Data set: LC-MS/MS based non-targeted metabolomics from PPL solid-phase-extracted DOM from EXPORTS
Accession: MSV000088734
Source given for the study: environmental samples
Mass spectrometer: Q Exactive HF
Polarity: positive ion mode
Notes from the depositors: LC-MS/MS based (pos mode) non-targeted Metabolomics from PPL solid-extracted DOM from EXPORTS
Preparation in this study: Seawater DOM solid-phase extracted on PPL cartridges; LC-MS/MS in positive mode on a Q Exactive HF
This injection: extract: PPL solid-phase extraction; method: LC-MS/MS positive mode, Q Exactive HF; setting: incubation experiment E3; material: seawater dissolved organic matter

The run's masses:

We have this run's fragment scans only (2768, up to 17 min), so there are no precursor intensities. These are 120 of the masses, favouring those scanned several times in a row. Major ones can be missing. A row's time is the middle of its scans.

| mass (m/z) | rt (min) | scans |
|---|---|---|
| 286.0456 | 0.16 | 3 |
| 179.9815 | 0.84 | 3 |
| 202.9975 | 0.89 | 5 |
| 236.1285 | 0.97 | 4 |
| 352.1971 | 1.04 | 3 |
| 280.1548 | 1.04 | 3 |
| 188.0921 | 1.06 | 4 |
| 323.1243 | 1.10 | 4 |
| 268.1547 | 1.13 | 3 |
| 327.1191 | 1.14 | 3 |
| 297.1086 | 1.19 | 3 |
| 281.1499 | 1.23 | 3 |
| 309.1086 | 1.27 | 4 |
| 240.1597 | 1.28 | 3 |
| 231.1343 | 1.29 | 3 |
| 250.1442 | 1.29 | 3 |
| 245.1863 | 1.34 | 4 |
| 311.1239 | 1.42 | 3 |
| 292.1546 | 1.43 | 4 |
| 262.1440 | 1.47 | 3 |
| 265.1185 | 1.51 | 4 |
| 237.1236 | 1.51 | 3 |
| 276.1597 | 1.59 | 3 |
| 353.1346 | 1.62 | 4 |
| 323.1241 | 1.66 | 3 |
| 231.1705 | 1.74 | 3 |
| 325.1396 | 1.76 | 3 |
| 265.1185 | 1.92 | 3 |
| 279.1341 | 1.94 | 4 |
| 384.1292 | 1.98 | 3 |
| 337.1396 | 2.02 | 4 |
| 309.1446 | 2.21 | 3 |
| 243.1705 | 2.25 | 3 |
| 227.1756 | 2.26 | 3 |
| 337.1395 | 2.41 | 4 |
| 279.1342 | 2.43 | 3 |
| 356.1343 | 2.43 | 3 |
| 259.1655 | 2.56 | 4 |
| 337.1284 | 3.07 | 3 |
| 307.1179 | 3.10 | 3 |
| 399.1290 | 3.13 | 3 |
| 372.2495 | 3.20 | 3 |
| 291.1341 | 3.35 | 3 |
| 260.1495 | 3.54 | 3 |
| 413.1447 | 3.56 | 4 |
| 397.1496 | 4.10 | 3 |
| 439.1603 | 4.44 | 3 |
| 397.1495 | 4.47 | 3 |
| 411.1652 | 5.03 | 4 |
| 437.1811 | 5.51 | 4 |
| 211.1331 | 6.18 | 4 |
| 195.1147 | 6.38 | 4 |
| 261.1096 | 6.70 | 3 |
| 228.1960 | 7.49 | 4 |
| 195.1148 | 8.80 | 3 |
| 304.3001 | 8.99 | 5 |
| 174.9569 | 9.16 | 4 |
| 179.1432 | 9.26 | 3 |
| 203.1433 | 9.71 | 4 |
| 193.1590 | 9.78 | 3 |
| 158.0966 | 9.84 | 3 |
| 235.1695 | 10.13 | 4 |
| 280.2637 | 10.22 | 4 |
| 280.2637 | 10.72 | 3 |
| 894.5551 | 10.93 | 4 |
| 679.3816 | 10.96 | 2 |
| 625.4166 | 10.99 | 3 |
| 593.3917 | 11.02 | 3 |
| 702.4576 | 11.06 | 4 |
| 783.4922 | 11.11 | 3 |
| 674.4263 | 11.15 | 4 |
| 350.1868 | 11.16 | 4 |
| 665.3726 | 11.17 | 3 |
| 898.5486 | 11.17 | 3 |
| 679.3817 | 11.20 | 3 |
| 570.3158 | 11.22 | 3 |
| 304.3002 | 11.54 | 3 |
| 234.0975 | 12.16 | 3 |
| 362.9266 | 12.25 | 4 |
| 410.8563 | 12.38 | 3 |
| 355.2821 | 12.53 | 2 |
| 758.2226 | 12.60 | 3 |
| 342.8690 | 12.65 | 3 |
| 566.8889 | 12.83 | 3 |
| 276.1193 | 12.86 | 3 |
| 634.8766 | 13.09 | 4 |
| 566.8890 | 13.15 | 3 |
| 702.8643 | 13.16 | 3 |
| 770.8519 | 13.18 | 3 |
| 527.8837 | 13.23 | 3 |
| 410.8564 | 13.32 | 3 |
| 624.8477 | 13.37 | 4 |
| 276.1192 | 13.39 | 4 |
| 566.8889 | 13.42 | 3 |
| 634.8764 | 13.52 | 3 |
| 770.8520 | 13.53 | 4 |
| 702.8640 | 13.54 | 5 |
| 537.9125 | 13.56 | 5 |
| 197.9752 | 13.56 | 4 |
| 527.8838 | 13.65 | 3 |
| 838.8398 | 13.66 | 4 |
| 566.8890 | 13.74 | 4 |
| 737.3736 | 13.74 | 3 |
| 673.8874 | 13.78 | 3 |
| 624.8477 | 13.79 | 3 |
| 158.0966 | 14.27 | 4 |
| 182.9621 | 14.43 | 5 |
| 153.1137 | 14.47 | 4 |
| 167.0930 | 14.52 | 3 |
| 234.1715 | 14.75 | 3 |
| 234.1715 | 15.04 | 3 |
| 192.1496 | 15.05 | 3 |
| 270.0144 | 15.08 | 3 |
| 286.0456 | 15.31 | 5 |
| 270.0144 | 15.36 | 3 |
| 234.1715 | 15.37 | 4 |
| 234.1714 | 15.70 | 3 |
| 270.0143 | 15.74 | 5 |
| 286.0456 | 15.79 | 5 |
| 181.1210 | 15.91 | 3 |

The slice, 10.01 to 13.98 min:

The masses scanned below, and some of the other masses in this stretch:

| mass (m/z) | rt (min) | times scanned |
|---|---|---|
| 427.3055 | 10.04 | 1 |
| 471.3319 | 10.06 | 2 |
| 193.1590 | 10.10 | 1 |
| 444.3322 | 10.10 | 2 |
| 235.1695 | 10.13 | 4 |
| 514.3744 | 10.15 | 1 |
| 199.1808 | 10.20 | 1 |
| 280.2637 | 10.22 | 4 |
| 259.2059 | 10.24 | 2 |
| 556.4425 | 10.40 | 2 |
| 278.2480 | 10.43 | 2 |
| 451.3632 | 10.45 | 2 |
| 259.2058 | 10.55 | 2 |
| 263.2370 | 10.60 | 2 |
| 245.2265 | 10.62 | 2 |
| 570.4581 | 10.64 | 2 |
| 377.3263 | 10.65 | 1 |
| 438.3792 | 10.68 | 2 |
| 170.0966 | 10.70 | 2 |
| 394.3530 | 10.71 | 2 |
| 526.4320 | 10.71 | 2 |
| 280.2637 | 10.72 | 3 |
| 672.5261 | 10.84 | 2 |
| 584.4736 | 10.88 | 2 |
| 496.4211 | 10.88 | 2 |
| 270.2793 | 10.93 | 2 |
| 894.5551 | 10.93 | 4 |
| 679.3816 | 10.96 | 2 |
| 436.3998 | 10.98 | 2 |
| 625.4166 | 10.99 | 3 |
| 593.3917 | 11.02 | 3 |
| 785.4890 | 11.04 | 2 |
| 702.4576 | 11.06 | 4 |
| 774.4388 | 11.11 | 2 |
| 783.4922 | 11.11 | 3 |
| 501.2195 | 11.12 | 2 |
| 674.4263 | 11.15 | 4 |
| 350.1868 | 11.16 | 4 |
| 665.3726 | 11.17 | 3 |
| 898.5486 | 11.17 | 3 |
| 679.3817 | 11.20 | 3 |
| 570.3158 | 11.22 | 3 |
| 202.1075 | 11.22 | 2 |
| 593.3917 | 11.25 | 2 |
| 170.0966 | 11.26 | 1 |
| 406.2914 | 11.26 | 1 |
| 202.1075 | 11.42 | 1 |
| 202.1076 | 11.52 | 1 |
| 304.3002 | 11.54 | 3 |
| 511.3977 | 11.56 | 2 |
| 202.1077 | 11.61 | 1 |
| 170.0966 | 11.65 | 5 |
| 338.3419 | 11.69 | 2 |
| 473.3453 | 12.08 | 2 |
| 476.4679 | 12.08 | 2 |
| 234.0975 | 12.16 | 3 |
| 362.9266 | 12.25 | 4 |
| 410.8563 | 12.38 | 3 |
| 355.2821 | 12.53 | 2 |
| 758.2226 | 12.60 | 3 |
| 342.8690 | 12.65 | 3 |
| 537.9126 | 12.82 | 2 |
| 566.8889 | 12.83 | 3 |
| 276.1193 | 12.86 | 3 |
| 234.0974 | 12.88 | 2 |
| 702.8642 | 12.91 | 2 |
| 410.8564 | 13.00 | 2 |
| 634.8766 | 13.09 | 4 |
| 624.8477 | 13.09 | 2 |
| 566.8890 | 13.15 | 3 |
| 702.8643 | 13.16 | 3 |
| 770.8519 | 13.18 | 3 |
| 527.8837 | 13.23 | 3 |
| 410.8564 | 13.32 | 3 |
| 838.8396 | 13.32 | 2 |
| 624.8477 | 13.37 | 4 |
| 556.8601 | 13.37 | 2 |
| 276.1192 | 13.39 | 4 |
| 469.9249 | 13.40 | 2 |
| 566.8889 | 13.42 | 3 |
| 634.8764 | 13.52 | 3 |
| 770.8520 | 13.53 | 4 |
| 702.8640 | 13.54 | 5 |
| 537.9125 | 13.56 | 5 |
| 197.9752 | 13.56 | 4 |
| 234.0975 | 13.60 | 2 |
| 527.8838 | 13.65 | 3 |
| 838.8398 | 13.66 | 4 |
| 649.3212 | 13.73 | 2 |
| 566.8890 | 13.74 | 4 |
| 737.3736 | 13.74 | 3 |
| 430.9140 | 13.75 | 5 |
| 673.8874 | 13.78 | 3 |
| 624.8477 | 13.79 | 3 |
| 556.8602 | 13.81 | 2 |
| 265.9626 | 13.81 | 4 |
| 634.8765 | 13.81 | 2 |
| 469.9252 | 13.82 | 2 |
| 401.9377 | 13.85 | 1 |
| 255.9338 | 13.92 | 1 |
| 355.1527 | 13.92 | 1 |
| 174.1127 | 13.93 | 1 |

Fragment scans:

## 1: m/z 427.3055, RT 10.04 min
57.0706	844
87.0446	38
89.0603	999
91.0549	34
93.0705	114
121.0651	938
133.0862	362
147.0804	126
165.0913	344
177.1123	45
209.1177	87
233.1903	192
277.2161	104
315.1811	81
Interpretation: Tentatively CC(C)(C)CC(C)(C)c1ccc(OCCOCCOCCOCCOCCO)cc1 (C24H42O6, [M+H]+). Estimated probability 0.69. Class: Benzene and substituted derivatives.
Chance of each structure for C24H42O6 [M+H]+: CC(C)(C)CC(C)(C)c1ccc(OCCOCCOCCOCCOCCO)cc1 0.69 | other 0.31
Peaks: 315.1811 = C16H27O6+ | 233.1903 = C16H25O+ | 209.1177 = C12H17O3+ | 165.0913 = C10H13O2+ | 147.0804 = C10H11O+ | 121.0651 = C8H9O+ | 93.0705 = C7H9+ | 57.0706 = C4H9+

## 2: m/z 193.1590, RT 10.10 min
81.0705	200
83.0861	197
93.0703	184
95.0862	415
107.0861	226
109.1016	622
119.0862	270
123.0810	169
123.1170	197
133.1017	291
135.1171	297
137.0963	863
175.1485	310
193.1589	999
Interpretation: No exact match. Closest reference: 12-Hydroxy lauric acid, O=C(O)CCCCCCCCCCCO ([M+H-2H2O]+ 181.1587), shifted by +12.0000 (+C). That gives C13H21O+. The link is tentative.
Peaks: 193.1589 = C13H21O+ (precursor) | 175.1485 = C13H19+ (H2O lost) | 137.0963 = C9H13O+ (C4H8 lost) | 135.1171 = C10H15+ (C3H6O lost) | 133.1017 = C10H13+ (C3H8O lost) | 123.1170 = C9H15+ (C4H6O lost) | 123.0810 = C8H11O+ (C5H10 lost) | 119.0862 = C9H11+ (C4H10O lost) | 109.1016 = C8H13+ (C5H8O lost) | 107.0861 = C8H11+ (C5H10O lost) | 95.0862 = C7H11+ (C6H10O lost) | 93.0703 = C7H9+ | 83.0861 = C6H11+ | 81.0705 = C6H9+

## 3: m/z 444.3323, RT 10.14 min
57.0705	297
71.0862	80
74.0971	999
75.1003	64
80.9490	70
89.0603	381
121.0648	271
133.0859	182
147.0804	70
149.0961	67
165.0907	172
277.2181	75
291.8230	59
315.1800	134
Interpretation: Comes out with scan 1, and the two masses fit one molecule, C24H42O6, as [M+H]+ there and [M+NH4]+ here. That would make the ion C24H46NO6+.
Peaks: 165.0907 = C10H13O2+ | 149.0961 = C10H13O+ | 147.0804 = C10H11O+ | 121.0648 = C8H9O+ | 71.0862 = C5H11+ | 57.0705 = C4H9+

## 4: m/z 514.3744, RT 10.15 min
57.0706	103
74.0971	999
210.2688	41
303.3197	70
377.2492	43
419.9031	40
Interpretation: Tentative composition C28H52NO7+. Another ion of the same compound would help confirm this. Estimated probability 0.57.
Peaks: 74.0971 = C4H12N+ | 57.0706 = C4H9+

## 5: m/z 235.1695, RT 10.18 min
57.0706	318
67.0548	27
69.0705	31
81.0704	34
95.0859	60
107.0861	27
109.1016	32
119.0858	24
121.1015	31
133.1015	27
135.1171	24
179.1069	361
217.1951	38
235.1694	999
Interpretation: Ion C15H23O2+, likely [M+H]+ of C15H22O2; structure open. Estimated probability 0.98.
Chance of each structure for C15H22O2 [M+H]+: 3,5-Ditert-butyl-4-hydroxybenzaldehyde, CC(C)(C)c1cc(C=O)cc(C(C)(C)C)c1O 0.22 | 3,5-Di-tert-butylsalicylaldehyde, CC(C)(C)c1cc(C=O)c(O)c(C(C)(C)C)c1 0.13 | 3,5-Di-tert-butylbenzoic acid, CC(C)(C)c1cc(C(=O)O)cc(C(C)(C)C)c1 0.04 | other 0.61
Peaks: 235.1694 = C15H23O2+ (precursor) | 179.1069 = C11H15O2+ (C4H8 lost) | 135.1171 = C10H15+ | 133.1015 = C10H13+ | 121.1015 = C9H13+ | 119.0858 = C9H11+ | 109.1016 = C8H13+ | 107.0861 = C8H11+ | 95.0859 = C7H11+ | 81.0704 = C6H9+ | 69.0705 = C5H9+ | 67.0548 = C5H7+ | 57.0706 = C4H9+

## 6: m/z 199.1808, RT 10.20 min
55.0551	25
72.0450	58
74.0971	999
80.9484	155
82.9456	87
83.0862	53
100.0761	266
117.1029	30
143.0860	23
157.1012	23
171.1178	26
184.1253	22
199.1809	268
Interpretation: Ion C11H23N2O+, likely [M+H]+ of C11H22N2O; structure open. Estimated probability 0.94. Class: Organic carbonic acids and derivatives.
Chance of each structure for C11H22N2O [M+H]+: 3-cyclohexyl-1,1-diethylurea, CCN(CC)C(=O)NC1CCCCC1 0.20 | other 0.80
Peaks: 199.1809 = C11H23N2O+ (precursor) | 100.0761 = C5H10NO+ (C6H13N lost) | 83.0862 = C6H11+ | 74.0971 = C4H12N+ | 72.0450 = C3H6NO+

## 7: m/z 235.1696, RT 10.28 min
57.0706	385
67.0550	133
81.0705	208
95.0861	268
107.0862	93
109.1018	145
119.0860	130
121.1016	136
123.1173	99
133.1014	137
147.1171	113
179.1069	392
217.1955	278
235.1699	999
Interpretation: Ion C15H23O2+, likely [M+H]+ of C15H22O2; structure open. Estimated probability 0.97.
Chance of each structure for C15H22O2 [M+H]+: 3,5-Ditert-butyl-4-hydroxybenzaldehyde, CC(C)(C)c1cc(C=O)cc(C(C)(C)C)c1O 0.22 | 3,5-Di-tert-butylsalicylaldehyde, CC(C)(C)c1cc(C=O)c(O)c(C(C)(C)C)c1 0.13 | 3,5-Di-tert-butylbenzoic acid, CC(C)(C)c1cc(C(=O)O)cc(C(C)(C)C)c1 0.04 | other 0.61
Peaks: 235.1699 = C15H23O2+ (precursor) | 179.1069 = C11H15O2+ (C4H8 lost) | 147.1171 = C11H15+ (C4H8O2 lost) | 133.1014 = C10H13+ | 123.1173 = C9H15+ | 121.1016 = C9H13+ | 119.0860 = C9H11+ | 109.1018 = C8H13+ | 107.0862 = C8H11+ | 95.0861 = C7H11+ | 81.0705 = C6H9+ | 67.0550 = C5H7+ | 57.0706 = C4H9+

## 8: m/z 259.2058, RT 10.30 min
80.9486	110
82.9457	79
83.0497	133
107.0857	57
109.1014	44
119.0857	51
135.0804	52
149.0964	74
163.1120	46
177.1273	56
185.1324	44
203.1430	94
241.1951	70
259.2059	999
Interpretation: Composition C18H27O+; not identified further. Estimated probability 0.99.
Peaks: 259.2059 = C18H27O+ (precursor) | 241.1951 = C18H25+ (H2O lost) | 203.1430 = C14H19O+ (C4H8 lost) | 185.1324 = C14H17+ (C4H10O lost) | 177.1273 = C12H17O+ (C6H10 lost) | 163.1120 = C11H15O+ (C7H12 lost) | 149.0964 = C10H13O+ | 135.0804 = C9H11O+ | 119.0857 = C9H11+ | 109.1014 = C8H13+ | 107.0857 = C8H11+ | 83.0497 = C5H7O+

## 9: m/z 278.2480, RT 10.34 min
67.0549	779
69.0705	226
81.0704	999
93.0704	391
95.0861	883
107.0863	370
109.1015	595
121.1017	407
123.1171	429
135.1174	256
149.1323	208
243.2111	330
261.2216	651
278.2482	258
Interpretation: Composition C18H32NO+; not identified further. Estimated probability 0.98. Class: Fatty Acyls.
Peaks: 278.2482 = C18H32NO+ (precursor) | 261.2216 = C18H29O+ (NH3 lost) | 243.2111 = C18H27+ (H2O + NH3 lost) | 149.1323 = C11H17+ | 135.1174 = C10H15+ | 123.1171 = C9H15+ | 121.1017 = C9H13+ | 109.1015 = C8H13+ | 107.0863 = C8H11+ | 95.0861 = C7H11+ | 93.0704 = C7H9+ | 81.0704 = C6H9+ | 69.0705 = C5H9+ | 67.0549 = C5H7+

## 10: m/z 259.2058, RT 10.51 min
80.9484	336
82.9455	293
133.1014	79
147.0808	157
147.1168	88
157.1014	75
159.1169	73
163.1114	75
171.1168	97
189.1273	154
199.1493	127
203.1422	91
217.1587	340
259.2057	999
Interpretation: Composition C18H27O+; not identified further. Estimated probability 0.99.
Peaks: 259.2057 = C18H27O+ (precursor) | 217.1587 = C15H21O+ (C3H6 lost) | 199.1493 = C15H19+ (C3H8O lost) | 189.1273 = C13H17O+ (C5H10 lost) | 171.1168 = C13H15+ (C5H12O lost) | 163.1114 = C11H15O+ (C7H12 lost) | 159.1169 = C12H15+ | 157.1014 = C12H13+ | 147.1168 = C11H15+ | 147.0808 = C10H11O+ | 133.1014 = C10H13+

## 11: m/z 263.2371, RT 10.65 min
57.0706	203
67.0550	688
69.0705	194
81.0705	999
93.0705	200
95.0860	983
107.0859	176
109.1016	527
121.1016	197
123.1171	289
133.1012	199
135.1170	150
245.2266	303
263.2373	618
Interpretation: Composition C18H31O+; not identified further. Estimated probability 1.00. Class: Fatty Acyls.
Peaks: 263.2373 = C18H31O+ (precursor) | 245.2266 = C18H29+ (H2O lost) | 135.1170 = C10H15+ | 133.1012 = C10H13+ | 123.1171 = C9H15+ | 121.1016 = C9H13+ | 109.1016 = C8H13+ | 107.0859 = C8H11+ | 95.0860 = C7H11+ | 93.0705 = C7H9+ | 81.0705 = C6H9+ | 69.0705 = C5H9+ | 67.0550 = C5H7+ | 57.0706 = C4H9+

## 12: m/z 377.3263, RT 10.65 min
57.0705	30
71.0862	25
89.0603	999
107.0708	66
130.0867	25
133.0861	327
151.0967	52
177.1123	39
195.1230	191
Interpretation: Tentatively 2-[2-[2-(2-tridecoxyethoxy)ethoxy]ethoxy]ethanol, CCCCCCCCCCCCCOCCOCCOCCOCCO or a related isomer (C21H44O5, [M+H]+). Estimated probability 0.57. Class: Organooxygen compounds.
Peaks: 195.1230 = C8H19O5+ | 151.0967 = C6H15O4+ | 107.0708 = C4H11O3+

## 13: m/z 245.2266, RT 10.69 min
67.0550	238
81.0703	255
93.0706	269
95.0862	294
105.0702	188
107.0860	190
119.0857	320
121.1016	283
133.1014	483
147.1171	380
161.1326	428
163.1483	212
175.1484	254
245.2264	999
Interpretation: Composition C18H29+; not identified further. Estimated probability 1.00.
Peaks: 245.2264 = C18H29+ (precursor) | 175.1484 = C13H19+ (C5H10 lost) | 163.1483 = C12H19+ (C6H10 lost) | 161.1326 = C12H17+ (C6H12 lost) | 147.1171 = C11H15+ (C7H14 lost) | 133.1014 = C10H13+ | 121.1016 = C9H13+ | 119.0857 = C9H11+ | 107.0860 = C8H11+ | 105.0702 = C8H9+ | 95.0862 = C7H11+ | 93.0706 = C7H9+ | 81.0703 = C6H9+ | 67.0550 = C5H7+

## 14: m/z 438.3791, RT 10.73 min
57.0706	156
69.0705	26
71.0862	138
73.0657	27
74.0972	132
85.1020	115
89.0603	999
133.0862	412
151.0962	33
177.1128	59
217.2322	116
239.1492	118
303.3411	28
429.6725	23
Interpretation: Ion C23H52NO6+, likely [M+NH4]+ of C23H48O6; structure open. Estimated probability 0.93. Class: Organooxygen compounds.
Chance of each structure for C23H48O6 [M+NH4]+: 2-[2-[2-[2-(2-tridecoxyethoxy)ethoxy]ethoxy]ethoxy]ethanol, CCCCCCCCCCCCCOCCOCCOCCOCCOCCO 0.19 | CCCCCCCCCCCC(C)OCCOCCOCCOCCOCCO (in silico) 0.13 | other 0.68
Peaks: 239.1492 = C10H23O6+ | 85.1020 = C6H13+ | 71.0862 = C5H11+ | 57.0706 = C4H9+

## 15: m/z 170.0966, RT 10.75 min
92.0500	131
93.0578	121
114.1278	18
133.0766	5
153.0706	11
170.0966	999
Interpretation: Composition C12H12N+; not identified further. Estimated probability 1.00. Class: Benzene and substituted derivatives.
Peaks: 170.0966 = C12H12N+ (precursor) | 153.0706 = C12H9+ (NH3 lost) | 93.0578 = C6H7N+• | 92.0500 = C6H6N+ (C6H6 lost)

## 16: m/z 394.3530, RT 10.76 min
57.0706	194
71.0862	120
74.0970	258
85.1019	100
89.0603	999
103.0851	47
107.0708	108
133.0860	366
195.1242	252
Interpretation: Comes out with scan 12, and the two masses fit one molecule, C21H44O5, as [M+H]+ there and [M+NH4]+ here. The ion is then C21H48NO5+.
Peaks: 195.1242 = C8H19O5+ | 107.0708 = C4H11O3+ | 85.1019 = C6H13+ | 71.0862 = C5H11+ | 57.0706 = C4H9+

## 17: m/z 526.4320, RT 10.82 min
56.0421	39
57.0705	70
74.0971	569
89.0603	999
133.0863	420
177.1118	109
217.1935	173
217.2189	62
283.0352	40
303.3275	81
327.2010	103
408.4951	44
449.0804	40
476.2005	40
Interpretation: Composition C27H60NO8+; not identified further. Estimated probability 0.91.
Peaks: 57.0705 = C4H9+

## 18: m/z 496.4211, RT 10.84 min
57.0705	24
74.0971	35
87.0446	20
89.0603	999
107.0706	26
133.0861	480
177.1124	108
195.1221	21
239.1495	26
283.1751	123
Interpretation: Ion C26H58NO7+, likely [M+NH4]+ of C26H54O7; structure open. Estimated probability 0.91.
Peaks: 283.1751 = C12H27O7+

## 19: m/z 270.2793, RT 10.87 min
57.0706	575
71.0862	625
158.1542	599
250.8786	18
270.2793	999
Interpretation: Ion C17H36NO+, likely [M+H]+ of C17H35NO; structure open. Estimated probability 0.97.
Chance of each structure for C17H35NO [M+H]+: N,N-bis(2-ethylhexyl)formamide, CCCCC(CC)CN(C=O)CC(CC)CCCC 0.28 | N,N-dioctylformamide, CCCCCCCCN(C=O)CCCCCCCC 0.06 | N-octylnonanamide, CCCCCCCCNC(=O)CCCCCCCC 0.04 | other 0.62
Peaks: 270.2793 = C17H36NO+ (precursor) | 158.1542 = C9H20NO+ | 71.0862 = C5H11+ | 57.0706 = C4H9+

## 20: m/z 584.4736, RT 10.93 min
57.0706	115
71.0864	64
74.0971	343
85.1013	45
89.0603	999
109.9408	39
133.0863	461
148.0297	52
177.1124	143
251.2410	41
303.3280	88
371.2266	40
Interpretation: Composition C30H66NO9+; not identified further. Estimated probability 0.97. Class: Organooxygen compounds.
Peaks: 177.1124 = C8H17O4+ | 133.0863 = C6H13O3+ | 89.0603 = C4H9O2+ | 85.1013 = C6H13+ | 71.0864 = C5H11+ | 57.0706 = C4H9+

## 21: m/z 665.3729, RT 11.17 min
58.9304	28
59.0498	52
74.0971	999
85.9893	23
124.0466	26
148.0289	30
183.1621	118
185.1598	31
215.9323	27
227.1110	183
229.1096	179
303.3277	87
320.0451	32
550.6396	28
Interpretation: By mass alone: 74.0971 C4H12N+, 59.0498 C3H7O+. Formula: undetermined. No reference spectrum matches.

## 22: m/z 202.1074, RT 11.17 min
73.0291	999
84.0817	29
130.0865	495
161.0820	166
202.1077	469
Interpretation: Composition C9H16NO4+; not identified further. Estimated probability 0.99. Class: Carboxylic acids and derivatives.
Peaks: 202.1077 = C9H16NO4+ (precursor) | 161.0820 = C7H13O4+ (C2H3N lost) | 130.0865 = C6H12NO2+ (C3H4O2 lost) | 73.0291 = C3H5O2+

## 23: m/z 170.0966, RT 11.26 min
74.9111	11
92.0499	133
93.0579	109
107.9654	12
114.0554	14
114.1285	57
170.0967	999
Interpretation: Composition C12H12N+; not identified further. Estimated probability 1.00. Class: Benzene and substituted derivatives.
Peaks: 170.0967 = C12H12N+ (precursor) | 93.0579 = C6H7N+• | 92.0499 = C6H6N+ (C6H6 lost)

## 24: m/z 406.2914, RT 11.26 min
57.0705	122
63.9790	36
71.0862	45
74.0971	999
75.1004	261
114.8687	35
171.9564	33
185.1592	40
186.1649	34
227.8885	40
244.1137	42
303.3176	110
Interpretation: By mass alone: 74.0971 C4H12N+, 57.0705 C4H9+. Formula: undetermined. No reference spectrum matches.

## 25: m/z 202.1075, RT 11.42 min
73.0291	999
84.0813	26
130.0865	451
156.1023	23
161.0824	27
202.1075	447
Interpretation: Composition C9H16NO4+; not identified further. Estimated probability 0.99. Class: Carboxylic acids and derivatives.
Peaks: 202.1075 = C9H16NO4+ (precursor) | 130.0865 = C6H12NO2+ (C3H4O2 lost) | 73.0291 = C3H5O2+

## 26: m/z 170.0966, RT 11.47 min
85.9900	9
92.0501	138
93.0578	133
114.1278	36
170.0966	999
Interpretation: Composition C12H12N+; not identified further. Estimated probability 1.00.
Peaks: 170.0966 = C12H12N+ (precursor) | 93.0578 = C6H7N+• | 92.0501 = C6H6N+ (C6H6 lost)

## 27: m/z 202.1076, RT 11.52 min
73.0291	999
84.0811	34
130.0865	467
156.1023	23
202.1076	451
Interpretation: Composition C9H16NO4+; not identified further. Estimated probability 0.99. Class: Carboxylic acids and derivatives.
Peaks: 202.1076 = C9H16NO4+ (precursor) | 130.0865 = C6H12NO2+ (C3H4O2 lost) | 73.0291 = C3H5O2+

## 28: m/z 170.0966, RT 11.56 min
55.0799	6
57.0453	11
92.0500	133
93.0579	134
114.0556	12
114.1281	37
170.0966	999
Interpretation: Composition C12H12N+; not identified further. Estimated probability 1.00.
Peaks: 170.0966 = C12H12N+ (precursor) | 93.0579 = C6H7N+• | 92.0500 = C6H6N+ (C6H6 lost)

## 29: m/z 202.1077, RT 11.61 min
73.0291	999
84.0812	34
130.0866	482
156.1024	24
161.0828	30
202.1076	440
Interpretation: Composition C9H16NO4+; not identified further. Estimated probability 0.99. Class: Carboxylic acids and derivatives.
Peaks: 202.1076 = C9H16NO4+ (precursor) | 130.0866 = C6H12NO2+ (C3H4O2 lost) | 73.0291 = C3H5O2+

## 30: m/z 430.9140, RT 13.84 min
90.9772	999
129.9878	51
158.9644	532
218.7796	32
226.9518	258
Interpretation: Reads as salt cluster ion. Estimated probability 0.84.

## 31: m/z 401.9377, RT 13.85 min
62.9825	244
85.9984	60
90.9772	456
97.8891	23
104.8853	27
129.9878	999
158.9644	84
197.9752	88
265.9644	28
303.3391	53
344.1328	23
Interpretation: Reads as inorganic or metal-containing ion. Estimated probability 0.80.

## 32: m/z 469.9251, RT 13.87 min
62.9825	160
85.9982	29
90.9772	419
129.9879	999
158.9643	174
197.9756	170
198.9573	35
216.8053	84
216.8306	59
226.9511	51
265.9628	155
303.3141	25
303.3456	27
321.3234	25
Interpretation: Reads as inorganic or metal-containing ion. Estimated probability 0.80.

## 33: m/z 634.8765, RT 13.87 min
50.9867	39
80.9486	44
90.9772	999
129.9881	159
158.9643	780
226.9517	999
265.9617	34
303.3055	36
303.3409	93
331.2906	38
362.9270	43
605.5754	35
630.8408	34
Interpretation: Reads as salt cluster ion. Estimated probability 0.80.

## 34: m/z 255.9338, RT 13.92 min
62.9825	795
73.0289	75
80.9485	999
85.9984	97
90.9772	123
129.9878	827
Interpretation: Reads as inorganic or metal-containing ion. Estimated probability 0.80.

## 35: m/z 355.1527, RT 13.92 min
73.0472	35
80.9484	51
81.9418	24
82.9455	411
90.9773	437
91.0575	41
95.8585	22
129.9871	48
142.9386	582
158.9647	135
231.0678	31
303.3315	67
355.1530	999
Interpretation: Reads as siloxane background ion. This scan alone may not settle the call. Estimated probability 0.93.

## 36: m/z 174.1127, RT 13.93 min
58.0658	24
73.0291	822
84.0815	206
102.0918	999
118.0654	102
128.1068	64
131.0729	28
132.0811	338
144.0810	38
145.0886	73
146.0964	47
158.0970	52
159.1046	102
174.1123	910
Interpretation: Tentative composition C8H16NO3+. Estimated probability 0.81.
Peaks: 174.1123 = C8H16NO3+ (precursor) | 128.1068 = C7H14NO+ (CH2O2 lost) | 102.0918 = C5H12NO+ (C3H4O2 lost) | 84.0815 = C5H10N+ (C3H6O3 lost) | 73.0291 = C3H5O2+

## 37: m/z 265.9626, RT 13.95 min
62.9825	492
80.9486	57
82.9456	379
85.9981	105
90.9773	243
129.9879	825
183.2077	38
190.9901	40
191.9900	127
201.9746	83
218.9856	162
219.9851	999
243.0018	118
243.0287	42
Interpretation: Reads as inorganic or metal-containing ion. Estimated probability 0.80.

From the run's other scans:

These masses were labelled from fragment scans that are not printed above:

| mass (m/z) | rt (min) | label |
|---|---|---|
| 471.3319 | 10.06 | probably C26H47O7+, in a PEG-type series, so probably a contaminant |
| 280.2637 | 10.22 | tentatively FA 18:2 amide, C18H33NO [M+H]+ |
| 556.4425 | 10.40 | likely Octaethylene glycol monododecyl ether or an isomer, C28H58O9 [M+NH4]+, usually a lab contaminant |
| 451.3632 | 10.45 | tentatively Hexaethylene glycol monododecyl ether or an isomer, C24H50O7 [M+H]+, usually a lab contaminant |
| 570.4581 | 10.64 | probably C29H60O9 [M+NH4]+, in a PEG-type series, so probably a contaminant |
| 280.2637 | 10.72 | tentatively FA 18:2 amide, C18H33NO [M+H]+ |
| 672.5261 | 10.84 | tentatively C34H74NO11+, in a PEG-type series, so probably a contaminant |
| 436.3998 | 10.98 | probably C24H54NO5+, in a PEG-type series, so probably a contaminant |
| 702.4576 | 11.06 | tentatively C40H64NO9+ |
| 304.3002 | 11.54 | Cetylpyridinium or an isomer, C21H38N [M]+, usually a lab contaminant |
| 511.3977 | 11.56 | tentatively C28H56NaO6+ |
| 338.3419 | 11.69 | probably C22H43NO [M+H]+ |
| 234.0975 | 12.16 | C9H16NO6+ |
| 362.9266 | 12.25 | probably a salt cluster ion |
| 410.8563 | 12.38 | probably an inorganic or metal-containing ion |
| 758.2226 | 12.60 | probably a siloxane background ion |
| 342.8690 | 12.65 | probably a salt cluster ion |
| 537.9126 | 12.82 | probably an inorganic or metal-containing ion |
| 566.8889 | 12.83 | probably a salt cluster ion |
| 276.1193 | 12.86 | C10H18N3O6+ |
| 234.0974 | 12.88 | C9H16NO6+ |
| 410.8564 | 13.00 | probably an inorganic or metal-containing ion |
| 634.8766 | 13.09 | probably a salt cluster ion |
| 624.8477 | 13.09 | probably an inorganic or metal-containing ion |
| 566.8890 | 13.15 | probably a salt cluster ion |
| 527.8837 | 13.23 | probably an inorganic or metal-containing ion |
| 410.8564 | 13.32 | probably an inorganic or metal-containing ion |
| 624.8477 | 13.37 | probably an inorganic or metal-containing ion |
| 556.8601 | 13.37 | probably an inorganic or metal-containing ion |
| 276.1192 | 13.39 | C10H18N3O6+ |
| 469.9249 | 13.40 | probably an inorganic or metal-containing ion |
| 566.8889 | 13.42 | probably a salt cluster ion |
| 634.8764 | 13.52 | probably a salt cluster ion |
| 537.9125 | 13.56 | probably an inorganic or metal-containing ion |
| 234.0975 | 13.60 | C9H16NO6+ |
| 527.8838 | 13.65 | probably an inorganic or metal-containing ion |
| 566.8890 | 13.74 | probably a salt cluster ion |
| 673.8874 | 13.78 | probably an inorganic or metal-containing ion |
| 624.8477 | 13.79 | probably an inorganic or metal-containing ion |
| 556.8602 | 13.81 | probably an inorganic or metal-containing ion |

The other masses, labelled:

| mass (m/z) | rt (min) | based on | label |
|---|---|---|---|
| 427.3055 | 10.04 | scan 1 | tentatively CC(C)(C)CC(C)(C)c1ccc(OCCOCCOCCOCCOCCO)cc1, C24H42O6 [M+H]+, usually a lab contaminant |
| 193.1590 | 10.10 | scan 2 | C13H21O+ |
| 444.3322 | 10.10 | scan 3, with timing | probably [M+NH4]+ of the molecule that gives 427.3055 (tentatively CC(C)(C)CC(C)(C)c1ccc(OCCOCCOCCOCCOCCO)cc1), usually a lab contaminant |
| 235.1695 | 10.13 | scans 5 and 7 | probably C15H22O2 [M+H]+ |
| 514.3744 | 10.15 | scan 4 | tentatively C28H52NO7+ |
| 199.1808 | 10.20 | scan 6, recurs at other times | probably C11H22N2O [M+H]+ (perhaps background, or a peak's tail) |
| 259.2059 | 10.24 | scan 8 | C18H27O+ |
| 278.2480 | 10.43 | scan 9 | C18H32NO+ |
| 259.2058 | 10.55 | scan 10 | C18H27O+ |
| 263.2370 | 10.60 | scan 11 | C18H31O+ |
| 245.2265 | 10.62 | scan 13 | C18H29+ |
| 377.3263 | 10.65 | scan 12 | tentatively 2-[2-[2-(2-tridecoxyethoxy)ethoxy]ethoxy]ethanol or an isomer, C21H44O5 [M+H]+, usually a lab contaminant |
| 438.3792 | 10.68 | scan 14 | probably C23H48O6 [M+NH4]+, in a PEG-type series, so probably a contaminant |
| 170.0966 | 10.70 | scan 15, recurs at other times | C12H12N+ (perhaps background, or a peak's tail) |
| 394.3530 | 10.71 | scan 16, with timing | probably [M+NH4]+ of the molecule that gives 377.3263 (C21H44O5), usually a lab contaminant |
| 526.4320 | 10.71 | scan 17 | C27H60NO8+, in a PEG-type series, so probably a contaminant |
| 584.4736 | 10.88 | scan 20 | C30H66NO9+, in a PEG-type series, so probably a contaminant |
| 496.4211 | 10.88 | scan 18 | probably C26H54O7 [M+NH4]+, in a PEG-type series, so probably a contaminant |
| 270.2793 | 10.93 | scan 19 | probably C17H35NO [M+H]+ |
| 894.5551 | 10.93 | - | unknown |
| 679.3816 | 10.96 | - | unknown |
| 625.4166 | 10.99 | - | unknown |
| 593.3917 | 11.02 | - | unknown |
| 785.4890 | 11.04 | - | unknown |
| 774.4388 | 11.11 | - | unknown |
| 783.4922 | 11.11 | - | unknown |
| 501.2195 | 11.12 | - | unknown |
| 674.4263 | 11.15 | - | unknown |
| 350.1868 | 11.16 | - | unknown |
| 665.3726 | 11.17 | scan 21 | unknown |
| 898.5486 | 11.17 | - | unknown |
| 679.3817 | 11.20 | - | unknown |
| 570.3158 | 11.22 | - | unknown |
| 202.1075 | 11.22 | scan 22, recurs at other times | C9H16NO4+ (perhaps background, or a peak's tail) |
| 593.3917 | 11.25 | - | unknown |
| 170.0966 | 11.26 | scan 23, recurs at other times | C12H12N+ (perhaps background, or a peak's tail) |
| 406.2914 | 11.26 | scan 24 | unknown |
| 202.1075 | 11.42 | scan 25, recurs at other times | C9H16NO4+ (perhaps background, or a peak's tail) |
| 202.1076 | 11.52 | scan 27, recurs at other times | C9H16NO4+ (perhaps background, or a peak's tail) |
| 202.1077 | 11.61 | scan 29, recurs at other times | C9H16NO4+ (perhaps background, or a peak's tail) |
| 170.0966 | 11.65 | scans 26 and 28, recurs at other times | C12H12N+ (perhaps background, or a peak's tail) |
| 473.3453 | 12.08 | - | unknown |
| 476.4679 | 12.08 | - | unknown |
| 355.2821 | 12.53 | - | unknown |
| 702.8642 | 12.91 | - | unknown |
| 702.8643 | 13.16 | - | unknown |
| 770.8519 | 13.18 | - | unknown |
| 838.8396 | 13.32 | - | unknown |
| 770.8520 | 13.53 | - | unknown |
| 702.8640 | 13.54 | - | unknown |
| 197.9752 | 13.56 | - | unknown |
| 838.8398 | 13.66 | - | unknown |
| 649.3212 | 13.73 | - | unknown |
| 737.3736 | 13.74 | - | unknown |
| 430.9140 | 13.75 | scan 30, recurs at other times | probably a salt cluster ion (perhaps background, or a peak's tail) |
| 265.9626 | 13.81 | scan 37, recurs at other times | probably an inorganic or metal-containing ion (perhaps background, or a peak's tail) |
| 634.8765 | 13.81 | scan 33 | probably a salt cluster ion |
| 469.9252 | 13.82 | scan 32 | probably an inorganic or metal-containing ion |
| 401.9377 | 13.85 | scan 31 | probably an inorganic or metal-containing ion |
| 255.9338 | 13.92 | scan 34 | probably an inorganic or metal-containing ion |
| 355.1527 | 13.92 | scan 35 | probably a siloxane background ion |
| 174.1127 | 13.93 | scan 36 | tentatively C8H16NO3+ |

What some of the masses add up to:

- At 10.04 min, 2 masses probably come from one molecule, tentatively CC(C)(C)CC(C)(C)c1ccc(OCCOCCOCCOCCOCCO)cc1 (C24H42O6), usually a lab contaminant: 427.3055 [M+H]+ and 444.3322 [M+NH4]+.
- At 10.65 min, 2 masses probably come from one molecule, tentatively 2-[2-[2-(2-tridecoxyethoxy)ethoxy]ethoxy]ethanol or an isomer (C21H44O5), usually a lab contaminant: 377.3263 [M+H]+ and 394.3530 [M+NH4]+.